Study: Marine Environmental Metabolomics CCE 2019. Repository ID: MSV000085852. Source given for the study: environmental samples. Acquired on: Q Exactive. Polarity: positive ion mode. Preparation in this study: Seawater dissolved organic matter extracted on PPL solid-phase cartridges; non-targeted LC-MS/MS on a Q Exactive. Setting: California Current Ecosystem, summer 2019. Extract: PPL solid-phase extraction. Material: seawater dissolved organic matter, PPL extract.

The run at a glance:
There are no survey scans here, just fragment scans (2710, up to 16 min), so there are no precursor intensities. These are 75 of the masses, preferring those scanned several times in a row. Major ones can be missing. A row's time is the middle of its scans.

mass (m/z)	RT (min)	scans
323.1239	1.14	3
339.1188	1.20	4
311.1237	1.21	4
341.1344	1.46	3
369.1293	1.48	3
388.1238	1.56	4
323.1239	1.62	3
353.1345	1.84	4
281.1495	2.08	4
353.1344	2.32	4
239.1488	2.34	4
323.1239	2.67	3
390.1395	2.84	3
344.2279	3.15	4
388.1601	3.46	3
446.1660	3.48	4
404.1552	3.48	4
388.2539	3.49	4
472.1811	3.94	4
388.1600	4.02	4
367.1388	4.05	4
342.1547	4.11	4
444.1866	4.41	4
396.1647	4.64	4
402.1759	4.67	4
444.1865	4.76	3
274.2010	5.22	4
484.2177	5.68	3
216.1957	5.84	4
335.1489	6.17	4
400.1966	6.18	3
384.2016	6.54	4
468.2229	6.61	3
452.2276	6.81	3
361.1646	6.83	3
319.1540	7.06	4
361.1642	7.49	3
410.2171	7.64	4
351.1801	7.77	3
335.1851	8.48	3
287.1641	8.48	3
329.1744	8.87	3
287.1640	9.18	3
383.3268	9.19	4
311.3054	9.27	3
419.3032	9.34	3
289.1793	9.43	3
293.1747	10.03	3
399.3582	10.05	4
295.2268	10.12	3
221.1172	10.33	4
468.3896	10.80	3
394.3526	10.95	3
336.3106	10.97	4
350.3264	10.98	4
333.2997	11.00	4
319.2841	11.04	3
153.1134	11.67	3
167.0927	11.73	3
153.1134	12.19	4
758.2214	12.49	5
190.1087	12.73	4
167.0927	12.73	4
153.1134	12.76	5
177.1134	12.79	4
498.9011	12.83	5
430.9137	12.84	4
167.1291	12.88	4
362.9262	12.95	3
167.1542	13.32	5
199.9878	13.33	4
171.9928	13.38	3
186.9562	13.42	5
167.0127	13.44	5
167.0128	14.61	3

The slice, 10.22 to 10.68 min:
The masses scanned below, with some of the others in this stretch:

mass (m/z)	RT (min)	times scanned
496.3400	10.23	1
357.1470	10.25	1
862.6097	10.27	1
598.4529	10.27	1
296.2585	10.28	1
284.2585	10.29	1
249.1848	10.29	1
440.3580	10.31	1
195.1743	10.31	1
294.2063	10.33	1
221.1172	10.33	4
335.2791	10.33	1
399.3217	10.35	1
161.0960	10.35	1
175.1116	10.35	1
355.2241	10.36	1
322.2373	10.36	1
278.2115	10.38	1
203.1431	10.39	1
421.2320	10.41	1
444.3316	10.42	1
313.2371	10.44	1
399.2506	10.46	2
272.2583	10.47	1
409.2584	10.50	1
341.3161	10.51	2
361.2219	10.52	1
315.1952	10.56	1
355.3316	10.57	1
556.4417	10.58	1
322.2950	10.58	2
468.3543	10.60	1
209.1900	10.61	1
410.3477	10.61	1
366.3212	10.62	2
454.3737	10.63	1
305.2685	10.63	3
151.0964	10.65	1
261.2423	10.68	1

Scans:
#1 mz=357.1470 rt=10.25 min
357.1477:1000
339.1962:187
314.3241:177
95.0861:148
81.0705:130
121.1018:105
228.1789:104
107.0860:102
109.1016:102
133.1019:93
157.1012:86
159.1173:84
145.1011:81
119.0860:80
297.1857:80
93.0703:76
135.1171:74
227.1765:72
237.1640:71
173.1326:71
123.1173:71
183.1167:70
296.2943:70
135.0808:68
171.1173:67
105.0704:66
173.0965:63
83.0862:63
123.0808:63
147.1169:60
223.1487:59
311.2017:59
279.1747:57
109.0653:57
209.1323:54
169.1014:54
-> Small ions: 173.1326 C13H17+, 171.1173 C13H15+, 169.1014 C13H13+, 159.1173 C12H15+, 157.1012 C12H13+, 147.1169 C11H15+, 135.1171 C10H15+, 135.0808 C9H11O+, 133.1019 C10H13+, 123.1173 C9H15+, 123.0808 C8H11O+, 121.1018 C9H13+, 119.0860 C9H11+, 109.1016 C8H13+, 109.0653 C7H9O+, 107.0860 C8H11+, 105.0704 C8H9+, 95.0861 C7H11+, 93.0703 C7H9+, 83.0862 C6H11+, 81.0705 C6H9+.

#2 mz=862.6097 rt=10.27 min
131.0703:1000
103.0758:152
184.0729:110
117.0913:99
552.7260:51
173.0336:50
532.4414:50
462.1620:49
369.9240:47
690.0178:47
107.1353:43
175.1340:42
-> Ion formula probably C42H88NO16+.
Fragment ions: m/z 103.0758 C5H11O2+; m/z 117.0913 C6H13O2+; m/z 131.0703 C6H11O3+; m/z 175.1340 C9H19O3+
Chance of each structure for C42H84O16 [M+NH4]+: CC(O)COC(C)COC(C)COC(C)COC(C)COC(C)COC(C)COC(C)COC(C)COC(C)COC(C)COC(C)COC(C)COC(C)C(=O)O (in silico), p=0.08; CC(O)COC(C)COC(C)COC(C)COC(C)COC(C)COC(C)COC(C)COC(C)COC(C)COC(C)COC(C)COC(C)COCCC(=O)O, p=0.05; not listed, p=0.87

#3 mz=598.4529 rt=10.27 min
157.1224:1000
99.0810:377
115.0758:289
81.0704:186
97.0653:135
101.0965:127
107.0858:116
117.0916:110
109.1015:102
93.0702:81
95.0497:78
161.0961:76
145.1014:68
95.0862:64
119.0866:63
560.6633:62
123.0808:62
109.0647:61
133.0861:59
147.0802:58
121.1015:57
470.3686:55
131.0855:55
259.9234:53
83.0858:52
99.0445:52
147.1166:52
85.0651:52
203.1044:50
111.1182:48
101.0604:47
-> Likely formula C30H60O10 ([M+NH4]+, ion C30H64NO10+).
Fragment ions: m/z 81.0704 C6H9+; m/z 83.0858 C6H11+; m/z 85.0651 C5H9O+; m/z 93.0702 C7H9+; m/z 95.0497 C6H7O+; m/z 95.0862 C7H11+; m/z 97.0653 C6H9O+; m/z 99.0445 C5H7O2+; m/z 99.0810 C6H11O+; m/z 101.0604 C5H9O2+; m/z 101.0965 C6H13O+; m/z 107.0858 C8H11+; m/z 109.0647 C7H9O+; m/z 109.1015 C8H13+; m/z 115.0758 C6H11O2+; m/z 117.0916 C6H13O2+; m/z 119.0866 C9H11+; m/z 121.1015 C9H13+; m/z 123.0808 C8H11O+; m/z 131.0855 C10H11+; m/z 133.0861 C6H13O3+; m/z 145.1014 C11H13+; m/z 147.0802 C10H11O+; m/z 147.1166 C11H15+; m/z 157.1224 C9H17O2+; m/z 161.0961 C11H13O+
Chance of each structure for C30H60O10 [M+NH4]+: C=CCOCC(C)OCC(C)OCC(C)OCC(C)OCC(C)OCC(C)OCC(C)OCC(C)OCC(C)O (in silico), p=0.09; 1,5,9,13,17,21,25,29,33,37-decaoxacyclotetracontane, C1COCCCOCCCOCCCOCCCOCCCOCCCOCCCOCCCOCCCOC1, p=0.05; C=CCOC(C)COC(C)COC(C)COC(C)COC(C)COC(C)COC(C)COC(C)COC(C)CO (in silico), p=0.03; not listed, p=0.83

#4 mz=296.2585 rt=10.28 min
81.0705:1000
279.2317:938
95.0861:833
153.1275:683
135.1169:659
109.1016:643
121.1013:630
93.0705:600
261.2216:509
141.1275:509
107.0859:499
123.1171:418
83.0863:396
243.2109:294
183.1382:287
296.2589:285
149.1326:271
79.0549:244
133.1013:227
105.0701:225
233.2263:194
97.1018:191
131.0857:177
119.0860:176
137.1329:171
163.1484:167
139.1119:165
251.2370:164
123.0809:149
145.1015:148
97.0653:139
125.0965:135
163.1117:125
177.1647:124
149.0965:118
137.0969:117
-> A weak lead: FA 18:2;O amide, C18H33NO2, [M+H]+.
Fragment ions: m/z 79.0549 C6H7+; m/z 81.0705 C6H9+; m/z 83.0863 C6H11+; m/z 93.0705 C7H9+; m/z 95.0861 C7H11+; m/z 97.0653 C6H9O+ (loss of C12H25NO); m/z 97.1018 C7H13+ (loss of C11H21NO2); m/z 105.0701 C8H9+; m/z 107.0859 C8H11+ (loss of C10H23NO2); m/z 109.1016 C8H13+ (loss of C10H21NO2); m/z 119.0860 C9H11+; m/z 121.1013 C9H13+ (loss of C9H21NO2); m/z 123.0809 C8H11O+ (loss of C10H23NO); m/z 123.1171 C9H15+ (loss of C9H19NO2); m/z 125.0965 C8H13O+ (loss of C10H21NO); m/z 131.0857 C10H11+; m/z 133.1013 C10H13+; m/z 135.1169 C10H15+ (loss of C8H19NO2); m/z 137.0969 C9H13O+ (loss of C9H21NO); m/z 137.1329 C10H17+ (loss of C8H17NO2); m/z 139.1119 C9H15O+ (loss of C9H19NO); m/z 141.1275 C9H17O+ (loss of C9H17NO); m/z 145.1015 C11H13+; m/z 149.0965 C10H13O+; m/z 149.1326 C11H17+ (loss of C7H17NO2); m/z 153.1275 C10H17O+ (loss of C8H17NO); m/z 163.1484 C12H19+ (loss of C6H15NO2); m/z 177.1647 C13H21+ (loss of C5H13NO2); m/z 183.1382 C11H19O2+ (loss of C7H15N); m/z 233.2263 C17H29+ (loss of CH5NO2); m/z 243.2109 C18H27+ (loss of 2 H2O + NH3); m/z 251.2370 C17H31O+ (loss of CH3NO); m/z 261.2216 C18H29O+ (loss of H2O + NH3); m/z 296.2589 precursor

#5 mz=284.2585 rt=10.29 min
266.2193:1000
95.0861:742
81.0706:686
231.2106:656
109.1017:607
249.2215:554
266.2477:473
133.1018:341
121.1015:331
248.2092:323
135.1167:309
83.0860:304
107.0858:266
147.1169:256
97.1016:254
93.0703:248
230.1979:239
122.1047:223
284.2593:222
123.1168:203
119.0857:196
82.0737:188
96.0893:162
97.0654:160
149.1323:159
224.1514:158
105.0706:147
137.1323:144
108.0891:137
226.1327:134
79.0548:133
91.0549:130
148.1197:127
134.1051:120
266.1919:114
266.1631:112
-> Ion formula probably C17H34NO2+.
Fragment ions: m/z 79.0548 C6H7+; m/z 81.0706 C6H9+; m/z 83.0860 C6H11+; m/z 91.0549 C7H7+; m/z 93.0703 C7H9+; m/z 95.0861 C7H11+ (loss of C10H23NO2); m/z 97.0654 C6H9O+ (loss of C11H25NO); m/z 97.1016 C7H13+ (loss of C10H21NO2); m/z 105.0706 C8H9+; m/z 107.0858 C8H11+; m/z 109.1017 C8H13+ (loss of C9H21NO2); m/z 119.0857 C9H11+; m/z 121.1015 C9H13+; m/z 123.1168 C9H15+ (loss of C8H19NO2); m/z 133.1018 C10H13+; m/z 135.1167 C10H15+; m/z 137.1323 C10H17+ (loss of C7H17NO2); m/z 147.1169 C11H15+; m/z 149.1323 C11H17+; m/z 231.2106 C17H27+ (loss of 2 H2O + NH3); m/z 249.2215 C17H29O+ (loss of H2O + NH3); m/z 284.2593 precursor

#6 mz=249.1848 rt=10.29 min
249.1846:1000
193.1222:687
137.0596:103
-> Likely 3',5'-Bis(tert-butyl)-4'-hydroxyacetophenone, CC(=O)c1cc(C(C)(C)C)c(O)c(C(C)(C)C)c1 (C16H24O2, [M+H]+).
Fragment ions: m/z 137.0596 C8H9O2+ (loss of C8H16); m/z 193.1222 C12H17O2+ (piece *c1cc(C(C)=O)cc(C(C)(C)C)c1O); m/z 249.1846 precursor
Chance of each structure for C16H24O2 [M+H]+: 3',5'-Bis(tert-butyl)-4'-hydroxyacetophenone, CC(=O)c1cc(C(C)(C)C)c(O)c(C(C)(C)C)c1, p=0.86; 1-(3,5-dibutyl-4-hydroxyphenyl)ethanone, CCCCc1cc(C(C)=O)cc(CCCC)c1O, p=0.04; not listed, p=0.10

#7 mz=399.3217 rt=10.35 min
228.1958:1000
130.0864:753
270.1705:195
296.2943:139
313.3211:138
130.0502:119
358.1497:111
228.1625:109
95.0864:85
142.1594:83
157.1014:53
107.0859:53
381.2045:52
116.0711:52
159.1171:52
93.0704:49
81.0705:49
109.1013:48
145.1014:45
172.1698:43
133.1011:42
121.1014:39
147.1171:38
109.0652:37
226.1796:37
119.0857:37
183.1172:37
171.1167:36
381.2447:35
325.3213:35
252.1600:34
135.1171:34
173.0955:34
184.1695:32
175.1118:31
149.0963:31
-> Ion formula probably C22H43N2O4+.
Fragment ions: m/z 81.0705 C6H9+; m/z 93.0704 C7H9+; m/z 95.0864 C7H11+; m/z 107.0859 C8H11+; m/z 109.1013 C8H13+; m/z 116.0711 C5H10NO2+; m/z 130.0502 C5H8NO3+; m/z 130.0864 C6H12NO2+; m/z 133.1011 C10H13+; m/z 142.1594 C9H20N+; m/z 145.1014 C11H13+; m/z 157.1014 C12H13+; m/z 159.1171 C12H15+; m/z 172.1698 C10H22NO+; m/z 228.1958 C13H26NO2+ (loss of C9H17NO2); m/z 270.1705 C14H24NO4+ (loss of C8H19N)
Chance of each structure for C22H42N2O4 [M+H]+: 2,6-bis(octanoylamino)hexanoic acid, CCCCCCCC(=O)NCCCCC(NC(=O)CCCCCCC)C(=O)O, p=0.18; 2-(butanoylamino)-6-(dodecanoylamino)hexanoic acid, CCCCCCCCCCCC(=O)NCCCCC(NC(=O)CCC)C(=O)O, p=0.16; not listed, p=0.66

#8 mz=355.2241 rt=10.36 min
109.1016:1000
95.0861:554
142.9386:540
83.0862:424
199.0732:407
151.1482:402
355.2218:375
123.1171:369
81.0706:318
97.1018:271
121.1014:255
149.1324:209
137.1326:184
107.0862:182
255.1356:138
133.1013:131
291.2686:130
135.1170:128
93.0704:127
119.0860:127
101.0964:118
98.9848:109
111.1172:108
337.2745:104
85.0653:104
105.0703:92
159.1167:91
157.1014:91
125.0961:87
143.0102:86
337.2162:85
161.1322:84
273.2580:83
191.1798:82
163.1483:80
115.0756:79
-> Likely formula C16H35O6P ([M+H]+, ion C16H36O6P+). This scan alone may not settle the call.
Fragment ions: m/z 81.0706 C6H9+; m/z 83.0862 C6H11+; m/z 85.0653 C5H9O+; m/z 93.0704 C7H9+; m/z 95.0861 C7H11+; m/z 97.1018 C7H13+; m/z 98.9848 H4O4P+; m/z 101.0964 C6H13O+; m/z 105.0703 C8H9+; m/z 107.0862 C8H11+; m/z 109.1016 C8H13+; m/z 111.1172 C8H15+; m/z 115.0756 C6H11O2+; m/z 119.0860 C9H11+; m/z 121.1014 C9H13+; m/z 123.1171 C9H15+; m/z 125.0961 C8H13O+; m/z 133.1013 C10H13+; m/z 135.1170 C10H15+; m/z 137.1326 C10H17+; m/z 143.0102 C2H8O5P+; m/z 149.1324 C11H17+; m/z 151.1482 C11H19+; m/z 157.1014 C12H13+; m/z 159.1167 C12H15+; m/z 161.1322 C12H17+; m/z 163.1483 C12H19+; m/z 191.1798 C14H23+; m/z 199.0732 C6H16O5P+ (loss of C10H20O); m/z 255.1356 C10H24O5P+ (loss of C6H12O); m/z 355.2218 precursor
Chance of each structure for C16H35O6P [M+H]+: CCCCOCCOP(=O)(OCCCC)OCCOCCCC (in silico), p=0.20; not listed, p=0.80

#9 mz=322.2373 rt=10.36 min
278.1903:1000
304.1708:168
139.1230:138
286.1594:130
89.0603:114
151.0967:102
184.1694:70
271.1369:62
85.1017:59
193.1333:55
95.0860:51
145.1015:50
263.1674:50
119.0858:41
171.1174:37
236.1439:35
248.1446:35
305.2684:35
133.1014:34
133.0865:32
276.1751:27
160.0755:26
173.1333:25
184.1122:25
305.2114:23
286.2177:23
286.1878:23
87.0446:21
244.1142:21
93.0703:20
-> Ion formula probably C19H32NO3+. Another ion of the same compound would help confirm this.

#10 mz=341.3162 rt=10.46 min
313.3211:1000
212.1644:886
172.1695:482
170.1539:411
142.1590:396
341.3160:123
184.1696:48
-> Likely formula C20H40N2O2 ([M+H]+, ion C20H41N2O2+).
Fragment ions: m/z 142.1590 C9H20N+ (loss of C11H21NO2); m/z 170.1539 C10H20NO+ (loss of C10H21NO); m/z 172.1695 C10H22NO+ (loss of C10H19NO); m/z 184.1696 C11H22NO+ (loss of C9H19NO); m/z 212.1644 C12H22NO2+ (loss of C8H19N); m/z 341.3160 precursor

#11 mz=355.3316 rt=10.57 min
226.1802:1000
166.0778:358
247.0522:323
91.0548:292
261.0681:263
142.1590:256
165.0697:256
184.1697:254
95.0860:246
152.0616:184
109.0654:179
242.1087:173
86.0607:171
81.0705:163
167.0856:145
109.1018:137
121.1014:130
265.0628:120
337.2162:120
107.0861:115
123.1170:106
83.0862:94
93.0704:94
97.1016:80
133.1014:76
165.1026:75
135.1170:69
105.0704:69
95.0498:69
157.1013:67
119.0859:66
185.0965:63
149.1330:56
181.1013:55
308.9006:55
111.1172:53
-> Small ions: 149.1330 C11H17+, 135.1170 C10H15+, 133.1014 C10H13+, 123.1170 C9H15+, 121.1014 C9H13+, 119.0859 C9H11+, 111.1172 C8H15+, 109.1018 C8H13+, 109.0654 C7H9O+, 107.0861 C8H11+, 105.0704 C8H9+, 97.1016 C7H13+, 95.0860 C7H11+, 95.0498 C6H7O+, 93.0704 C7H9+, 91.0548 C7H7+, 86.0607 C4H8NO+, 83.0862 C6H11+, 81.0705 C6H9+. Often a marker: 91.0548 (benzyl or tropylium); isomers are possible.

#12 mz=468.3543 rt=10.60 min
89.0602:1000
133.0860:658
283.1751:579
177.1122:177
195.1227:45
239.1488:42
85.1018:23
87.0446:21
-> Likely formula C23H46O8 ([M+NH4]+, ion C23H50NO8+).
Fragment ions: m/z 89.0602 C4H9O2+; m/z 133.0860 C6H13O3+; m/z 177.1122 C8H17O4+; m/z 195.1227 C8H19O5+; m/z 239.1488 C10H23O6+; m/z 283.1751 C12H27O7+ (loss of C11H23NO)
Chance of each structure for C23H46O8 [M+NH4]+: CCCCCCCCCCOCCOCCOCCOCCOCCOCC(=O)OC, p=0.16; not listed, p=0.84

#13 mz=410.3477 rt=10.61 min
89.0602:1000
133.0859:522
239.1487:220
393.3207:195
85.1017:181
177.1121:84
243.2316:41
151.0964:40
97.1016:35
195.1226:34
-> [M+NH4]+ of C21H44O6; a weak lead is 2-[2-[2-[2-(2-undecoxyethoxy)ethoxy]ethoxy]ethoxy]ethanol, CCCCCCCCCCCOCCOCCOCCOCCOCCO or something close to it.
Fragment ions: m/z 85.1017 C6H13+; m/z 151.0964 C6H15O4+; m/z 239.1487 C10H23O6+ (loss of C11H25N)

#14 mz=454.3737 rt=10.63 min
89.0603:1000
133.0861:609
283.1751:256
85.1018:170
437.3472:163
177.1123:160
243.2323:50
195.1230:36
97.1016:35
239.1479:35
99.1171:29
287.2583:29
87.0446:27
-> [M+NH4]+ of C23H48O7; a weak lead is CCCCCCCCCCCOCCOCCOCCOCCOCCOCCO or something close to it.
Fragment ions: m/z 85.1018 C6H13+; m/z 89.0603 C4H9O2+; m/z 133.0861 C6H13O3+; m/z 177.1123 C8H17O4+; m/z 243.2323 C15H31O2+; m/z 283.1751 C12H27O7+ (loss of C11H25N)

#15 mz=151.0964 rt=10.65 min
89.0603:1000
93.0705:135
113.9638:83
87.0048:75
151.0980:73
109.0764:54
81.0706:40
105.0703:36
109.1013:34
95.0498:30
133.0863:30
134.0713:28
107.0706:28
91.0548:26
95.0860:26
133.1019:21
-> Ion formula C6H15O4+; adduct and structure open. Likely class: Organooxygen compounds. Possibly formed in the source.
Fragment ions: m/z 89.0603 C4H9O2+ (loss of C2H6O2); m/z 151.0980 precursor

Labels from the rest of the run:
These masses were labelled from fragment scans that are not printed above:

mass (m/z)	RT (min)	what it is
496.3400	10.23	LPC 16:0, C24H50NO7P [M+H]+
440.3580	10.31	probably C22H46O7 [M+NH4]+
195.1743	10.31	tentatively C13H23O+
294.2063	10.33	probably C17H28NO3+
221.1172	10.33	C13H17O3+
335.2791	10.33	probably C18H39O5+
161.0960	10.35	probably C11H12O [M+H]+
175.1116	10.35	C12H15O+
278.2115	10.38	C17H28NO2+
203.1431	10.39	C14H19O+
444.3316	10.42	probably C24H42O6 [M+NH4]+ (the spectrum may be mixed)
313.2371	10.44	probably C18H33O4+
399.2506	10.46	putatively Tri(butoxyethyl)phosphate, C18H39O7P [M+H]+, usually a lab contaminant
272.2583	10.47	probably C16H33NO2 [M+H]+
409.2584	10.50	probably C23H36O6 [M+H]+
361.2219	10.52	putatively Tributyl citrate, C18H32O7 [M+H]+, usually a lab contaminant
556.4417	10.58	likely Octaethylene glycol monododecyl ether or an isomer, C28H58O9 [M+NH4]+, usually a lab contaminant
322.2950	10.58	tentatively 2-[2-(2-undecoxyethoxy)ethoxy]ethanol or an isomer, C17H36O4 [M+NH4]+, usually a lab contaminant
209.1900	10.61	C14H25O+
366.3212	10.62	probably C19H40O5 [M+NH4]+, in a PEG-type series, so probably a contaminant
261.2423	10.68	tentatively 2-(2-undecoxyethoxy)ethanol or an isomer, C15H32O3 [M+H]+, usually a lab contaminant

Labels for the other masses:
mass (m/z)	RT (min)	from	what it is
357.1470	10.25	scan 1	no label
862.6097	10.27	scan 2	tentatively C42H88NO16+
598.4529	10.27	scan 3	probably C30H60O10 [M+NH4]+
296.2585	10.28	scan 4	tentatively FA 18:2;O amide, C18H33NO2 [M+H]+
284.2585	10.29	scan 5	tentatively C17H34NO2+
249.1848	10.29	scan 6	likely 3',5'-Bis(tert-butyl)-4'-hydroxyacetophenone, C16H24O2 [M+H]+, usually a lab contaminant
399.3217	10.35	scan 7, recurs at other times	tentatively C22H43N2O4+ (perhaps background, or a peak's tail)
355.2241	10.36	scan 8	probably C16H35O6P [M+H]+
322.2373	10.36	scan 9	tentatively C19H32NO3+
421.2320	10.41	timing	probably [M+Na]+ of the molecule that gives 399.2506 (putatively Tri(butoxyethyl)phosphate), usually a lab contaminant
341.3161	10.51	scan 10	probably C20H40N2O2 [M+H]+
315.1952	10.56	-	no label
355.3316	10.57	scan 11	no label
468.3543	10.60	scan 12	probably C23H46O8 [M+NH4]+
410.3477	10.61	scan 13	tentatively 2-[2-[2-[2-(2-undecoxyethoxy)ethoxy]ethoxy]ethoxy]ethanol or an isomer, C21H44O6 [M+NH4]+, usually a lab contaminant
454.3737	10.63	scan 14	tentatively CCCCCCCCCCCOCCOCCOCCOCCOCCOCCO or an isomer, C23H48O7 [M+NH4]+, usually a lab contaminant
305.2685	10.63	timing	probably [M+H]+ of the molecule that gives 322.2950 (tentatively 2-[2-(2-undecoxyethoxy)ethoxy]ethanol or an isomer), usually a lab contaminant
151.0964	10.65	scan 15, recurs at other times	C6H15O4+ (perhaps background, or a peak's tail)

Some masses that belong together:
- At 10.46 min, 2 masses probably come from one molecule, putatively Tri(butoxyethyl)phosphate (C18H39O7P), usually a lab contaminant: 399.2506 [M+H]+ and 421.2320 [M+Na]+.
- At 10.58 min, 2 masses probably come from one molecule, tentatively 2-[2-(2-undecoxyethoxy)ethoxy]ethanol or an isomer (C17H36O4), usually a lab contaminant: 322.2950 [M+NH4]+ and 305.2685 [M+H]+.